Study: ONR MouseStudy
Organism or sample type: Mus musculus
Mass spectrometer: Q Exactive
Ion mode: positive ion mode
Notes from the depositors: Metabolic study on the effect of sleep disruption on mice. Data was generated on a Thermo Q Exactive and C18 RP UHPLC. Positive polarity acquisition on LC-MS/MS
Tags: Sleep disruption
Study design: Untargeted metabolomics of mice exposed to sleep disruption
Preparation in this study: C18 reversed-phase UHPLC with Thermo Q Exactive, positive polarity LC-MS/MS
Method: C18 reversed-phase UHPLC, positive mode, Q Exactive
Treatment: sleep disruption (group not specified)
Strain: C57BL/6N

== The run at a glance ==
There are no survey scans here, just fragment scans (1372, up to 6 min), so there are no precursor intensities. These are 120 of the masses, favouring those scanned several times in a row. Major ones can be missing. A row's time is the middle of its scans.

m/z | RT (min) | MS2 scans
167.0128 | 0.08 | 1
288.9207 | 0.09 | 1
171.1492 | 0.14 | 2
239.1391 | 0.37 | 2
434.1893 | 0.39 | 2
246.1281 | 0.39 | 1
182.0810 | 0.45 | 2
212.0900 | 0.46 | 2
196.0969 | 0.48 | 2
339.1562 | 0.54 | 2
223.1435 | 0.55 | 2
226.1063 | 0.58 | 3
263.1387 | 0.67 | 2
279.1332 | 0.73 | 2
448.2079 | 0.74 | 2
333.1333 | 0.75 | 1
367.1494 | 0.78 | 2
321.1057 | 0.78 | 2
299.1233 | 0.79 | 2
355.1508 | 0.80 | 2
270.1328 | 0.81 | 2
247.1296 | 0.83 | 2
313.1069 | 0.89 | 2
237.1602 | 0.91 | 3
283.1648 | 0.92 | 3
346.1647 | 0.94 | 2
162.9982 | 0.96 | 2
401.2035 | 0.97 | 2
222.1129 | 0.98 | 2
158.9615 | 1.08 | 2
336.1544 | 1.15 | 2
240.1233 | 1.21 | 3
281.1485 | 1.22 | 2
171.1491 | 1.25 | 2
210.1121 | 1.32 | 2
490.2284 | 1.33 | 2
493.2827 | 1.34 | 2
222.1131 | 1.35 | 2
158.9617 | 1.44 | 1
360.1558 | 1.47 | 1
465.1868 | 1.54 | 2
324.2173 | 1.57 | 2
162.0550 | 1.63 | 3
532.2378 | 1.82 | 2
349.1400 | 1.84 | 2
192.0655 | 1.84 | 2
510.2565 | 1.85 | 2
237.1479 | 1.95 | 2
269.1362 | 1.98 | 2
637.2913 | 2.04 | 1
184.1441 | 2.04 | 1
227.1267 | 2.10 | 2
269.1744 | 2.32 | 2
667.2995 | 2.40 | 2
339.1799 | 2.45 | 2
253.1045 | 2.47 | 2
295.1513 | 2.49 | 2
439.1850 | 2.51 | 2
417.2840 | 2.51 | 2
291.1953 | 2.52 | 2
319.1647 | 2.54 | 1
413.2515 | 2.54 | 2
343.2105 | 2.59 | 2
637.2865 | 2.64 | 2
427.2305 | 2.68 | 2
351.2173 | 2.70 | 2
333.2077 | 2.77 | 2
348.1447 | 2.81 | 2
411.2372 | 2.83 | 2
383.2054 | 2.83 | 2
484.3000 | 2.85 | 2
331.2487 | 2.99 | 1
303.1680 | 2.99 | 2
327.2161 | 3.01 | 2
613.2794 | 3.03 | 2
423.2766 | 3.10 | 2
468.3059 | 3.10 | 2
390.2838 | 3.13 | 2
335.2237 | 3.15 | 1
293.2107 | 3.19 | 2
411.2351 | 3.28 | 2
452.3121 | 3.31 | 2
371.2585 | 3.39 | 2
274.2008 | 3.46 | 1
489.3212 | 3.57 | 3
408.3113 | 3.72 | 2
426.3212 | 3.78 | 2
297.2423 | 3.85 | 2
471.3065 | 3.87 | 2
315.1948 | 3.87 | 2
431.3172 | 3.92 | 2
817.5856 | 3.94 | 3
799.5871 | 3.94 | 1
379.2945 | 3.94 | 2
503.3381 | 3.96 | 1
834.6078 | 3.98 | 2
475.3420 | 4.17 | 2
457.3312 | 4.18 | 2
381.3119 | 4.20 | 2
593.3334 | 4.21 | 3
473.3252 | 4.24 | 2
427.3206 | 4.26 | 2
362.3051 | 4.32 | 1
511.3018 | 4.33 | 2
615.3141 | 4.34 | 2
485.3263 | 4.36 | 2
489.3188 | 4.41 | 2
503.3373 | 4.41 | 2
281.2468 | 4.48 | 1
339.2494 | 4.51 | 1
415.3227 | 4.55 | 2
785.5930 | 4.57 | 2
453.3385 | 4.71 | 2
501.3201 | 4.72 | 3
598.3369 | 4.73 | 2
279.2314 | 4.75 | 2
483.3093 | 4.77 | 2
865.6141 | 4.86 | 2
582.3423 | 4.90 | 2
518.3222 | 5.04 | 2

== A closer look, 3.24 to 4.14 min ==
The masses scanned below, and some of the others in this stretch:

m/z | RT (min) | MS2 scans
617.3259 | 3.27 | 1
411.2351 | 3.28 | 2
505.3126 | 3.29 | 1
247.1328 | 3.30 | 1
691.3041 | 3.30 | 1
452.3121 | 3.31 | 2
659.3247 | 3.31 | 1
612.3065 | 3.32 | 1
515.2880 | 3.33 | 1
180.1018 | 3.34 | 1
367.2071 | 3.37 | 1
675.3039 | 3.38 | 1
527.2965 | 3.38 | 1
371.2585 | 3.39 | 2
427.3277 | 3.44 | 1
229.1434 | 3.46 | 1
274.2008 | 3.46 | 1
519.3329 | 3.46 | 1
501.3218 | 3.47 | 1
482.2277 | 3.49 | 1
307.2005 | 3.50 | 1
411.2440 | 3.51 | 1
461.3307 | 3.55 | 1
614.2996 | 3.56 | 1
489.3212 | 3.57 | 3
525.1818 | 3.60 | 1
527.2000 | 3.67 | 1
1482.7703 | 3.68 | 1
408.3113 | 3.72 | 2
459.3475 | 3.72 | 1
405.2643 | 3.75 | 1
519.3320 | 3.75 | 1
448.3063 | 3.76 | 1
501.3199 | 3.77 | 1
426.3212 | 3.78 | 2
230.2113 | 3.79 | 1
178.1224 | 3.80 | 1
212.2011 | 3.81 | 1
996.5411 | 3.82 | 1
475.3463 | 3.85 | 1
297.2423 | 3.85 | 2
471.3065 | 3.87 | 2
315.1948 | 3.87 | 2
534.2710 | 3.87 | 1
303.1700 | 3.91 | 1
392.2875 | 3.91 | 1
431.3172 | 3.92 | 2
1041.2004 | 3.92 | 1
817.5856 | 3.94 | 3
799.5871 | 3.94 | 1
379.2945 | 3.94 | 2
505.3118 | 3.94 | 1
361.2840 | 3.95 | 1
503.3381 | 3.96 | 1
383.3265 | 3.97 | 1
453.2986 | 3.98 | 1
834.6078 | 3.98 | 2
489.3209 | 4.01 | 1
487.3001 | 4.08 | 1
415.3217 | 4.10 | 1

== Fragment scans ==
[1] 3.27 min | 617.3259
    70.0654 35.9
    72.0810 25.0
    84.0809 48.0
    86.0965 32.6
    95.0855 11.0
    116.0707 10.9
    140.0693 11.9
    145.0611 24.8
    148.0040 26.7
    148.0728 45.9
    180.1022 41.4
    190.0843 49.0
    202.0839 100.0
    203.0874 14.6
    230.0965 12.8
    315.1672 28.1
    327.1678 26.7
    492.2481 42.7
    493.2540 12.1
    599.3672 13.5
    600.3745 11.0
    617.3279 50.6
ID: By mass alone: 116.0707 C5H10NO2+, 95.0855 C7H11+, 86.0965 C5H12N+, 84.0809 C5H10N+, 72.0810 C4H10N+, 70.0654 C4H8N+. No confident formula. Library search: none.

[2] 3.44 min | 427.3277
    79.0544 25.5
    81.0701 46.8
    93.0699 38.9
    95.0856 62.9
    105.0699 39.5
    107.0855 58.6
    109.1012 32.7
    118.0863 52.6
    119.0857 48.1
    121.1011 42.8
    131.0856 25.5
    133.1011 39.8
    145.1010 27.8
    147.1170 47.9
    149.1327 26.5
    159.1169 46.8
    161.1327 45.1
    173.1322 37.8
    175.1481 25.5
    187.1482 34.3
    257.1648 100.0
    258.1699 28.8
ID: By mass alone: 173.1322 C13H17+, 161.1327 C12H17+, 159.1169 C12H15+, 149.1327 C11H17+, 147.1170 C11H15+, 145.1010 C11H13+, 131.0856 C10H11+, 119.0857 C9H11+, 118.0863 C5H12NO2+, 109.1012 C8H13+, 107.0855 C8H11+, 105.0699 C8H9+, 95.0856 C7H11+, 93.0699 C7H9+, 81.0701 C6H9+, 79.0544 C6H7+. Ranked ion formulas (unconfirmed): C22H43N4O4+ 0.29. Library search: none.

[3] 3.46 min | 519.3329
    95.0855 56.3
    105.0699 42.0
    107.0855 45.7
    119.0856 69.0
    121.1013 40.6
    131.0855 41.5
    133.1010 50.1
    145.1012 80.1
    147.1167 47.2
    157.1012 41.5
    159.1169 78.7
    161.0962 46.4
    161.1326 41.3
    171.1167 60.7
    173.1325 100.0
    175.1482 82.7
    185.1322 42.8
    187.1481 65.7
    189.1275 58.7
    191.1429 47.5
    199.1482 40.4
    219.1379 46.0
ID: Likely formula C30H46O7 ([M+H]+, ion C30H47O7+). Estimated probability 0.91.
Annotated peaks:
  95.0855: C7H11+
  105.0699: C8H9+
  107.0855: C8H11+
  119.0856: C9H11+
  131.0855: C10H11+
  145.1012: C11H13+
  147.1167: C11H15+
  157.1012: C12H13+
  159.1169: C12H15+
  161.0962: C11H13O+
  161.1326: C12H17+
  171.1167: C13H15+
  173.1325: C13H17+
  175.1482: C13H19+
  185.1322: C14H17+
  187.1481: C14H19+
  189.1275: C13H17O+
  191.1429: C13H19O+
  199.1482: C15H19+
  219.1379: C14H19O2+

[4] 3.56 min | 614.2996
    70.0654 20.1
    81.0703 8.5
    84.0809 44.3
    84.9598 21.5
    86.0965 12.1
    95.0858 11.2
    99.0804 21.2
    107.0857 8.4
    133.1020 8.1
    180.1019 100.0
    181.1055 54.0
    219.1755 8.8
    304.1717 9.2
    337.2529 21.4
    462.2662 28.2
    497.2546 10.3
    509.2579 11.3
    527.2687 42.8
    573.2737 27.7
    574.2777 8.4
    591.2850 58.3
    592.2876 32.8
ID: By mass alone: 107.0857 C8H11+, 95.0858 C7H11+, 86.0965 C5H12N+, 84.0809 C5H10N+, 81.0703 C6H9+, 70.0654 C4H8N+. No confident formula. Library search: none.

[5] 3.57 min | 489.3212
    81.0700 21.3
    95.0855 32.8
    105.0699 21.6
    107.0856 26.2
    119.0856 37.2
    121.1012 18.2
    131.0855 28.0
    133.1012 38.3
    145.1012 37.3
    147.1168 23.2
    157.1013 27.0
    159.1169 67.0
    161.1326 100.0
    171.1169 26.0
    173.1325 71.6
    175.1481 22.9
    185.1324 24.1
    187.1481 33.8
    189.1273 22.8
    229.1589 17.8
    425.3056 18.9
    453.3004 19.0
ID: Level 3: related to the [M+H-H2O]+ ion of Arjungenin, CC1(C)CCC2(C(=O)O)CCC3(C)C(=CCC4C5(C)CC(O)C(O)C(C)(CO)C5CCC43C)C2C1O, with +O -CH2 (+1.9793 Da). 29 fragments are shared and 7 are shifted. That gives C29H45O6+. The scaffold is a hypothesis.
Annotated peaks:
  95.0855: C7H11+
  105.0699: C8H9+
  119.0856: C9H11+
  131.0855: C10H11+
  145.1012: C11H13+
  147.1168: C11H15+
  157.1013: C12H13+
  159.1169: C12H15+
  161.1326: C12H17+
  171.1169: C13H15+
  173.1325: C13H17+
  175.1481: C13H19+
  185.1324: C14H17+
  187.1481: C14H19+
  189.1273: C13H17O+
  229.1589: C16H21O+
  453.3004: C29H41O4+ (2 H2O lost)

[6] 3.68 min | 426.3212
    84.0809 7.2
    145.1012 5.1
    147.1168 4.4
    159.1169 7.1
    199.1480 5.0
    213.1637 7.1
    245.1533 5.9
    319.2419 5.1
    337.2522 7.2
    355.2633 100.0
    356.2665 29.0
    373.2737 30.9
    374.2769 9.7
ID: Composition C24H44NO5+; not identified further. Estimated probability 1.00. Class: Steroids and steroid derivatives.
Annotated peaks:
  145.1012: C11H13+
  147.1168: C11H15+
  159.1169: C12H15+
  199.1480: C15H19+
  213.1637: C16H21+
  337.2522: C24H33O+
  355.2633: C24H35O2+
  373.2737: C24H37O3+ (2 H2O + NH3 lost)

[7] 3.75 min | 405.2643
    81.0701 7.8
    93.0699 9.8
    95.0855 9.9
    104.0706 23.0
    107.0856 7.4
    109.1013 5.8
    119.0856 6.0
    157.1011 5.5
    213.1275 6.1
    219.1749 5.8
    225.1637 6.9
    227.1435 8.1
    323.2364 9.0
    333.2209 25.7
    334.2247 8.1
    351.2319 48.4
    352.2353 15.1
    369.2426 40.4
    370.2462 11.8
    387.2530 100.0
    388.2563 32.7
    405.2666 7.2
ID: Likely formula C24H36O5 ([M+H]+, ion C24H37O5+). Estimated probability 0.93. Class: Steroids and steroid derivatives.
Annotated peaks:
  81.0701: C6H9+
  93.0699: C7H9+
  95.0855: C7H11+
  107.0856: C8H11+
  109.1013: C8H13+
  119.0856: C9H11+
  157.1011: C12H13+
  213.1275: C15H17O+
  219.1749: C15H23O+
  225.1637: C17H21+
  227.1435: C16H19O+
  323.2364: C23H31O+
  333.2209: C24H29O+
  351.2319: C24H31O2+ (3 H2O lost)
  369.2426: C24H33O3+ (2 H2O lost)
  387.2530: C24H35O4+ (H2O lost)
  405.2666: C24H37O5+ precursor
Candidates for C24H36O5 [M+H]+, with the chance of each:
  3alpha,12alpha-Dihydroxy-6-oxo-5beta-chol-7-en-24-oic Acid, CC(CCC(=O)O)C1CCC2C3=CC(=O)C4CC(O)CCC4(C)C3CC(O)C21C, p=0.24
  2beta,3beta-Dihydroxy-6-oxo-5alpha-chol-7-en-24-oic acid, CC(CCC(=O)O)C1CCC2C3=CC(=O)C4CC(O)C(O)CC4(C)C3CCC21C, p=0.13
  6,7-diketolithocholic acid, CC(CCC(=O)O)C1CCC2C3C(=O)C(=O)C4CC(O)CCC4(C)C3CCC12C, p=0.11
  CC(CCC(=O)O)C1CCC2C3C(=CC(=O)C12C)C1(C)CCC(O)CC1CC3O, p=0.08
  3alpha,11-Dihydroxy-12-oxo-5beta-chol-9(11)-en-24-oic Acid, CC(CCC(=O)O)C1CCC2C3CCC4CC(O)CCC4(C)C3=C(O)C(=O)C12C, p=0.06
  none of these, p=0.38

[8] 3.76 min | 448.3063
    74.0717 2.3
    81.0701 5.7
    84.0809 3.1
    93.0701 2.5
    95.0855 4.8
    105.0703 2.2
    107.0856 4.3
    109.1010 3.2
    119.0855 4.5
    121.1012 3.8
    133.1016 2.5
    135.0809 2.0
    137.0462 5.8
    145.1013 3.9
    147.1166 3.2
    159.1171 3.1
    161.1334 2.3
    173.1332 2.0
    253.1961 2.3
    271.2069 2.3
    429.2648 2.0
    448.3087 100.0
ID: Best ion formula, uncertain: C26H42NO5+. This scan alone may not settle the call. Estimated probability 0.78.
Annotated peaks:
  81.0701: C6H9+
  84.0809: C5H10N+
  93.0701: C7H9+
  95.0855: C7H11+
  105.0703: C8H9+
  107.0856: C8H11+
  109.1010: C8H13+
  119.0855: C9H11+
  135.0809: C9H11O+
  137.0462: C7H7NO2+•
  145.1013: C11H13+
  147.1166: C11H15+
  159.1171: C12H15+
  161.1334: C12H17+
  173.1332: C13H17+
  253.1961: C19H25+
  271.2069: C19H27O+
  448.3087: C26H42NO5+ precursor

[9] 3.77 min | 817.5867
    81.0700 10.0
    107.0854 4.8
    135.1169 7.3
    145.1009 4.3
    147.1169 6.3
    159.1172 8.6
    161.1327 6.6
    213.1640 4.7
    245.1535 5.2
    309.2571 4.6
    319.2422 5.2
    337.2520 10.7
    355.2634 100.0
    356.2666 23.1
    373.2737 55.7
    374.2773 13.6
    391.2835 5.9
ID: Composition C48H81O10+; not identified further. Estimated probability 1.00. Class: Steroids and steroid derivatives.
Annotated peaks:
  81.0700: C6H9+
  107.0854: C8H11+
  135.1169: C10H15+
  145.1009: C11H13+
  147.1169: C11H15+
  159.1172: C12H15+
  161.1327: C12H17+
  213.1640: C16H21+
  245.1535: C16H21O2+
  309.2571: C23H33+
  319.2422: C24H31+
  337.2520: C24H33O+
  355.2634: C24H35O2+
  373.2737: C24H37O3+
  391.2835: C24H39O4+

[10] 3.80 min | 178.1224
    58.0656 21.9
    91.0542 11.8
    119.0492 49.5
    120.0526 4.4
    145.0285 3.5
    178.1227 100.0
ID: Composition C11H16NO+; not identified further. Estimated probability 1.00. Class: Benzene and substituted derivatives.
Annotated peaks:
  58.0656: C3H8N+
  91.0542: C7H7+ (C4H9NO lost)
  119.0492: C8H7O+ (C3H9N lost)
  178.1227: C11H16NO+ precursor
Candidates for C11H16NO [M]+, with the chance of each:
  (3-formylphenyl)methyl-trimethylazanium, C[N+](C)(C)Cc1cccc(C=O)c1, p=0.34
  (2-formylphenyl)methyl-trimethylazanium, C[N+](C)(C)Cc1ccccc1C=O, p=0.27
  trimethyl(phenacyl)azanium, C[N+](C)(C)CC(=O)c1ccccc1, p=0.16
  (4-formylphenyl)methyl-trimethylazanium, C[N+](C)(C)Cc1ccc(C=O)cc1, p=0.04
  none of these, p=0.19

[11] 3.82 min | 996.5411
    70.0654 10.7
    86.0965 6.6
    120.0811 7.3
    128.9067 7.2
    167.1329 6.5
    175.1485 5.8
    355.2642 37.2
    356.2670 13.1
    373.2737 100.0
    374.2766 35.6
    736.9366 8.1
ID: By mass alone: 120.0811 C8H10N+, 86.0965 C5H12N+, 70.0654 C4H8N+. No confident formula. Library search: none.

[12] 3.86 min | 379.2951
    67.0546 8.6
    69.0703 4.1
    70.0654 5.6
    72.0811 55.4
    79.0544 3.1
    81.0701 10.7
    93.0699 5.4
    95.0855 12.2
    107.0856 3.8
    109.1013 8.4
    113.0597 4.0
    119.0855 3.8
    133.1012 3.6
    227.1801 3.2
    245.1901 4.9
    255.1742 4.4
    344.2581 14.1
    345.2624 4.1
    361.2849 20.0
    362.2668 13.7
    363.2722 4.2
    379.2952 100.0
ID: Likely formula C22H38N2O3 ([M+H]+, ion C22H39N2O3+). Estimated probability 0.84.
Annotated peaks:
  67.0546: C5H7+
  69.0703: C5H9+
  70.0654: C4H8N+
  72.0811: C4H10N+
  79.0544: C6H7+
  81.0701: C6H9+
  93.0699: C7H9+
  95.0855: C7H11+
  107.0856: C8H11+
  109.1013: C8H13+
  113.0597: C6H9O2+
  119.0855: C9H11+
  245.1901: C17H25O+
  344.2581: C22H34NO2+ (H2O + NH3 lost)
  361.2849: C22H37N2O2+ (H2O lost)
  379.2952: C22H39N2O3+ precursor

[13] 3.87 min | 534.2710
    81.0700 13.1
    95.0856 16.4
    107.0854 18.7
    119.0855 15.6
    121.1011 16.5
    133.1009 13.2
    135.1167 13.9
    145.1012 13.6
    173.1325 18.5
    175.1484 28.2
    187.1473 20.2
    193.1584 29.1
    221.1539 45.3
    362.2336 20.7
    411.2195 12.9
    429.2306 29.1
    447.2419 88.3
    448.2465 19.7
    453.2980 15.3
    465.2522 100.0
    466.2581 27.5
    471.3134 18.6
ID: Best ion formula, uncertain: C25H44NO9S+. Estimated probability 0.69.
Annotated peaks:
  81.0700: C6H9+
  95.0856: C7H11+
  107.0854: C8H11+
  119.0855: C9H11+
  135.1167: C10H15+
  145.1012: C11H13+
  173.1325: C13H17+
  175.1484: C13H19+
  187.1473: C14H19+
  193.1584: C13H21O+
  221.1539: C14H21O2+
  362.2336: C21H32NO4+
  411.2195: C22H35O5S+
  429.2306: C22H37O6S+
  447.2419: C22H39O7S+ (C3H5NO2 lost)
  465.2522: C22H41O8S+ (C3H3NO lost)

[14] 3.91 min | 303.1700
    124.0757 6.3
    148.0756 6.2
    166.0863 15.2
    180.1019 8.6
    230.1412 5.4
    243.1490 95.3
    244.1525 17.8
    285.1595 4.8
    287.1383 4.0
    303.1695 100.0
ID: Tentatively CCC1=C(C)C(=O)NC1=Cc1[nH]c(C)c(CCC(=O)O)c1C or a related isomer (C17H22N2O3, [M+H]+). Estimated probability 0.52. Class: Tetrapyrroles and derivatives.
Annotated peaks:
  124.0757: C7H10NO+
  148.0756: C9H10NO+
  166.0863: C9H12NO2+
  180.1019: C10H14NO2+
  243.1490: C15H19N2O+ (C2H4O2 lost)
  285.1595: C17H21N2O2+ (H2O lost)
  287.1383: C16H19N2O3+ (CH4 lost)
  303.1695: C17H23N2O3+ precursor
Candidates for C17H22N2O3 [M+H]+, with the chance of each:
  CCC1=C(C)C(=O)NC1=Cc1[nH]c(C)c(CCC(=O)O)c1C, p=0.29
  CCC1=C(CC)C(=Cc2[nH]cc(CCC(=O)O)c2C)NC1=O, p=0.05
  CCC1=C(C)C(=O)NC1=Cc1cc(C)c(CCCC(=O)O)[nH]1, p=0.04
  none of these, p=0.62

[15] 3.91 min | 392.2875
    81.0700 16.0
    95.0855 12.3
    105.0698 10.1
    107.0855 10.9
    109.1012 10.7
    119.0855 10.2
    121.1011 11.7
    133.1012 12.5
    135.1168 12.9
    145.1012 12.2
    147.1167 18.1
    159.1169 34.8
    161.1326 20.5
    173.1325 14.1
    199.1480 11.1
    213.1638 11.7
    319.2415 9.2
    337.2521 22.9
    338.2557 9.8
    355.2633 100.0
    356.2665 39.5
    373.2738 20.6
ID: Composition C24H39O4+; not identified further. Estimated probability 0.98. Class: Steroids and steroid derivatives. The selected precursor is its M+1 isotope peak.

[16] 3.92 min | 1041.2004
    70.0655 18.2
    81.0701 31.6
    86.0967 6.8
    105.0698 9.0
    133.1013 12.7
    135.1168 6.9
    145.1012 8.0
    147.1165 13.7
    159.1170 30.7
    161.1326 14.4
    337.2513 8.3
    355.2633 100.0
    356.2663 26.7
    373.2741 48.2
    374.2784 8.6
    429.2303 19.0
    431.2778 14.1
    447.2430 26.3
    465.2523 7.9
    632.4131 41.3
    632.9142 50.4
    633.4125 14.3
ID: By mass alone: 161.1326 C12H17+, 159.1170 C12H15+, 147.1165 C11H15+, 145.1012 C11H13+, 135.1168 C10H15+, 105.0698 C8H9+, 86.0967 C5H12N+, 81.0701 C6H9+, 70.0655 C4H8N+. No confident formula. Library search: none.

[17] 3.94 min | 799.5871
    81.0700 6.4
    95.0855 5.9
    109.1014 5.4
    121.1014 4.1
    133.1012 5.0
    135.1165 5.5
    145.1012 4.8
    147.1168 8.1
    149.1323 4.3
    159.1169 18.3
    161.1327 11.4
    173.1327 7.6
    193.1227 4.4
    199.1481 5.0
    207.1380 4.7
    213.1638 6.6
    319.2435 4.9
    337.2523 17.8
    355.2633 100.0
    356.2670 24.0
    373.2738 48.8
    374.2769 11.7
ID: By mass alone: 173.1327 C13H17+, 161.1327 C12H17+, 159.1169 C12H15+, 147.1168 C11H15+, 135.1165 C10H15+, 109.1014 C8H13+, 95.0855 C7H11+, 81.0700 C6H9+. No confident formula. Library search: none.

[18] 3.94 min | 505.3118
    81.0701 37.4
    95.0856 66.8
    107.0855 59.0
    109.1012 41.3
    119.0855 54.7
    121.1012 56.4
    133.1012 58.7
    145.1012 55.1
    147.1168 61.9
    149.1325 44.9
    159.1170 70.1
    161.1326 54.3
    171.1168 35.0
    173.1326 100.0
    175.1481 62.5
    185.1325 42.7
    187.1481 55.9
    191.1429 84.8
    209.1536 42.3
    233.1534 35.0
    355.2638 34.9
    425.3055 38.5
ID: Likely formula C29H44O7 ([M+H]+, ion C29H45O7+). Estimated probability 0.96.
Annotated peaks:
  81.0701: C6H9+
  95.0856: C7H11+
  107.0855: C8H11+
  109.1012: C8H13+
  119.0855: C9H11+
  145.1012: C11H13+
  147.1168: C11H15+
  149.1325: C11H17+
  159.1170: C12H15+
  161.1326: C12H17+
  171.1168: C13H15+
  173.1326: C13H17+
  175.1481: C13H19+
  185.1325: C14H17+
  187.1481: C14H19+
  191.1429: C13H19O+
  209.1536: C13H21O2+
  233.1534: C15H21O2+
  355.2638: C24H35O2+
  425.3055: C28H41O3+ (CH4O4 lost)

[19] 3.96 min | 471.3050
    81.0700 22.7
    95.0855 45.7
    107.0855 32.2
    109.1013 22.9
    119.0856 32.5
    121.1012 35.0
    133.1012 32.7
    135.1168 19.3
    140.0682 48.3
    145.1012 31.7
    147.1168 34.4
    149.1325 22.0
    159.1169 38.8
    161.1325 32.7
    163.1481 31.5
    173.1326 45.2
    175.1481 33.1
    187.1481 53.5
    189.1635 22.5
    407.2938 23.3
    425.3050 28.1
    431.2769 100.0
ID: By mass alone: 173.1326 C13H17+, 163.1481 C12H19+, 161.1325 C12H17+, 159.1169 C12H15+, 149.1325 C11H17+, 147.1168 C11H15+, 145.1012 C11H13+, 135.1168 C10H15+, 119.0856 C9H11+, 109.1013 C8H13+, 107.0855 C8H11+, 95.0855 C7H11+, 81.0700 C6H9+. No confident formula. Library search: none.

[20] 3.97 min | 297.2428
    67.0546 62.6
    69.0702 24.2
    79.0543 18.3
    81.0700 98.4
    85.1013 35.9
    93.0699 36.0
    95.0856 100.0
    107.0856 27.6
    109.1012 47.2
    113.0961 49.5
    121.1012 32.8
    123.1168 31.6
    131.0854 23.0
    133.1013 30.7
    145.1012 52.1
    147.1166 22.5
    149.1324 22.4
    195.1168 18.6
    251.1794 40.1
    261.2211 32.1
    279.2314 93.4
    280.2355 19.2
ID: Composition C18H33O3+; not identified further. Estimated probability 1.00.
Annotated peaks:
  67.0546: C5H7+
  69.0702: C5H9+
  79.0543: C6H7+
  81.0700: C6H9+
  85.1013: C6H13+
  93.0699: C7H9+
  95.0856: C7H11+
  107.0856: C8H11+
  109.1012: C8H13+
  113.0961: C7H13O+
  123.1168: C9H15+
  131.0854: C10H11+
  145.1012: C11H13+
  147.1166: C11H15+
  149.1324: C11H17+
  261.2211: C18H29O+ (2 H2O lost)
  279.2314: C18H31O2+ (H2O lost)

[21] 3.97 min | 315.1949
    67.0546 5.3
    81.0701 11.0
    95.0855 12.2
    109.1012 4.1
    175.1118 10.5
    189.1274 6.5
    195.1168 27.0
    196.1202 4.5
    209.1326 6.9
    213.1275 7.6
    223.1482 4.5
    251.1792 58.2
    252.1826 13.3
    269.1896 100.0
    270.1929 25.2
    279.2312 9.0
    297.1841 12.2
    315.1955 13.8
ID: Composition C20H27O3+; not identified further. Estimated probability 1.00. Class: Prenol lipids.
Annotated peaks:
  67.0546: C5H7+
  81.0701: C6H9+
  95.0855: C7H11+
  109.1012: C8H13+
  175.1118: C12H15O+
  189.1274: C13H17O+
  195.1168: C15H15+
  209.1326: C16H17+
  213.1275: C15H17O+
  223.1482: C17H19+ (C3H8O3 lost)
  251.1792: C19H23+ (CH2O2 + H2O lost)
  269.1896: C19H25O+ (CH2O2 lost)
  297.1841: C20H25O2+ (H2O lost)
  315.1955: C20H27O3+ precursor

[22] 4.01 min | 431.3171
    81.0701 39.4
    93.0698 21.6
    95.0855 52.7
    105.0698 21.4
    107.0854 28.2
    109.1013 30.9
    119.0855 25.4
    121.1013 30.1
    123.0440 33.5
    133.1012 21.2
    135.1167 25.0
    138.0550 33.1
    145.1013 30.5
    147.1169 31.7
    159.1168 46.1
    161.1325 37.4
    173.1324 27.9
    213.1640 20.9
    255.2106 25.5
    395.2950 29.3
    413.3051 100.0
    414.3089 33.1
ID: Composition C27H43O4+; not identified further. Estimated probability 0.95. Class: Steroids and steroid derivatives. This scan alone may not settle the call.
Annotated peaks:
  81.0701: C6H9+
  93.0698: C7H9+
  95.0855: C7H11+
  105.0698: C8H9+
  107.0854: C8H11+
  109.1013: C8H13+
  119.0855: C9H11+
  123.0440: C7H7O2+
  135.1167: C10H15+
  145.1013: C11H13+
  147.1169: C11H15+
  159.1168: C12H15+
  161.1325: C12H17+
  173.1324: C13H17+
  213.1640: C16H21+
  255.2106: C19H27+
  395.2950: C27H39O2+ (2 H2O lost)
  413.3051: C27H41O3+ (H2O lost)

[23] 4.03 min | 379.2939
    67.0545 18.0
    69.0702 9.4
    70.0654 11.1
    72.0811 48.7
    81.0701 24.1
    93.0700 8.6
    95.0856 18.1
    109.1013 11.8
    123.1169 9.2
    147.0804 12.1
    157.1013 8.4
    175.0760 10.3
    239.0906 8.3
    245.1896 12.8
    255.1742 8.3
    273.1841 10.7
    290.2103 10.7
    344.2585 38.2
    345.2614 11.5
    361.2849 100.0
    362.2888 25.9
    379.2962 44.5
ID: Likely formula C22H38N2O3 ([M+H]+, ion C22H39N2O3+). Estimated probability 0.87.
Annotated peaks:
  67.0545: C5H7+
  69.0702: C5H9+
  70.0654: C4H8N+
  72.0811: C4H10N+
  81.0701: C6H9+
  93.0700: C7H9+
  95.0856: C7H11+
  109.1013: C8H13+
  123.1169: C9H15+
  147.0804: C10H11O+
  157.1013: C12H13+
  175.0760: C11H11O2+
  245.1896: C17H25O+
  290.2103: C18H28NO2+ (C4H11NO lost)
  344.2585: C22H34NO2+ (H2O + NH3 lost)
  361.2849: C22H37N2O2+ (H2O lost)
  379.2962: C22H39N2O3+ precursor

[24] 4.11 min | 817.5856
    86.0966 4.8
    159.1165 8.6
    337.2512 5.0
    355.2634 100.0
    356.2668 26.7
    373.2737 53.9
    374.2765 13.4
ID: Composition C48H81O10+; not identified further. Estimated probability 1.00. Class: Steroids and steroid derivatives.
Annotated peaks:
  159.1165: C12H15+
  337.2512: C24H33O+
  355.2634: C24H35O2+
  373.2737: C24H37O3+

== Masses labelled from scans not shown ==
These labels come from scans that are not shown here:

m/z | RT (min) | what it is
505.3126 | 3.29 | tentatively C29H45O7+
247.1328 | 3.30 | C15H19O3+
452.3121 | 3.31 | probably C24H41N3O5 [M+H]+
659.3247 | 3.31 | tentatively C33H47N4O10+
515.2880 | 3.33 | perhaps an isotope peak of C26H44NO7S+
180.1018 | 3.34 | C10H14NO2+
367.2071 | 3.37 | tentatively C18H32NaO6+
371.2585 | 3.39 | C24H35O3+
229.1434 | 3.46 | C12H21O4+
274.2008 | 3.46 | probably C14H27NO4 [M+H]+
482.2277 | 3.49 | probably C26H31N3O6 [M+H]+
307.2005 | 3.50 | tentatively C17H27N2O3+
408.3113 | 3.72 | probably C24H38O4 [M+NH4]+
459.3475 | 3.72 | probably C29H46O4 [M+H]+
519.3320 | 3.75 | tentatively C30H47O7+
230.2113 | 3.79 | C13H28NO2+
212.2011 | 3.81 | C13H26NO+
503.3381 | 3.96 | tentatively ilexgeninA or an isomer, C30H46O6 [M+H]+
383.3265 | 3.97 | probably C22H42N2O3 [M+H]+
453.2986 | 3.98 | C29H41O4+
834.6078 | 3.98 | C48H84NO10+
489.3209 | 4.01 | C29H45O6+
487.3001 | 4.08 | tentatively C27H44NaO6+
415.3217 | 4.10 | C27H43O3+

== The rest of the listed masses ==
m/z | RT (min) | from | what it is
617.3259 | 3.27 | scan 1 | unlabelled
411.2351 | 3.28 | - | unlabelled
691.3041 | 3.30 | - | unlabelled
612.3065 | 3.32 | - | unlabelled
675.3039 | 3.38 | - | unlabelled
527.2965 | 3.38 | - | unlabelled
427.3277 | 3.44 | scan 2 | unlabelled
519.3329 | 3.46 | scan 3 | probably C30H46O7 [M+H]+
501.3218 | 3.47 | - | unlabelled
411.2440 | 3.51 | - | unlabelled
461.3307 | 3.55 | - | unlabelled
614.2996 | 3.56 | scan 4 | unlabelled
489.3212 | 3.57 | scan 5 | C29H45O6+
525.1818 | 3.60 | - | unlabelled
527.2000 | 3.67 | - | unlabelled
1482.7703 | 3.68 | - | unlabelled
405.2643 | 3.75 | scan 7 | probably C24H36O5 [M+H]+
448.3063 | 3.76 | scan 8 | tentatively C26H42NO5+
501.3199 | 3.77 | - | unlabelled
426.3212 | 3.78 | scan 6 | C24H44NO5+
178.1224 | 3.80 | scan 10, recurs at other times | C11H16NO+ (perhaps background, or a peak's tail)
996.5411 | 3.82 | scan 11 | unlabelled
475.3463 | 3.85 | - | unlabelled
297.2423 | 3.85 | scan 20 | C18H33O3+
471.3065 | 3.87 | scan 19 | unlabelled
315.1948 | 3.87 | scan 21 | C20H27O3+
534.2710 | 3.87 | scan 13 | tentatively C25H44NO9S+
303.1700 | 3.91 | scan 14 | tentatively CCC1=C(C)C(=O)NC1=Cc1[nH]c(C)c(CCC(=O)O)c1C or an isomer, C17H22N2O3 [M+H]+
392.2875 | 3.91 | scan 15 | perhaps an isotope peak of C24H39O4+
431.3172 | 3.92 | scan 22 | probably C27H43O4+
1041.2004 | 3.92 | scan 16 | unlabelled
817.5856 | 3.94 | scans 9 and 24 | C48H81O10+
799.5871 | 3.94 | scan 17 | unlabelled
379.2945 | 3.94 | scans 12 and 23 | probably C22H38N2O3 [M+H]+
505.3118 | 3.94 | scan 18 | probably C29H44O7 [M+H]+
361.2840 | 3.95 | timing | probably [M+H-H2O]+ of the molecule that gives 379.2945 (C22H38N2O3)

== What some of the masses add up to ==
- At 3.94 min, 2 masses probably come from one molecule, C22H38N2O3: 379.2945 [M+H]+ and 361.2840 [M+H-H2O]+.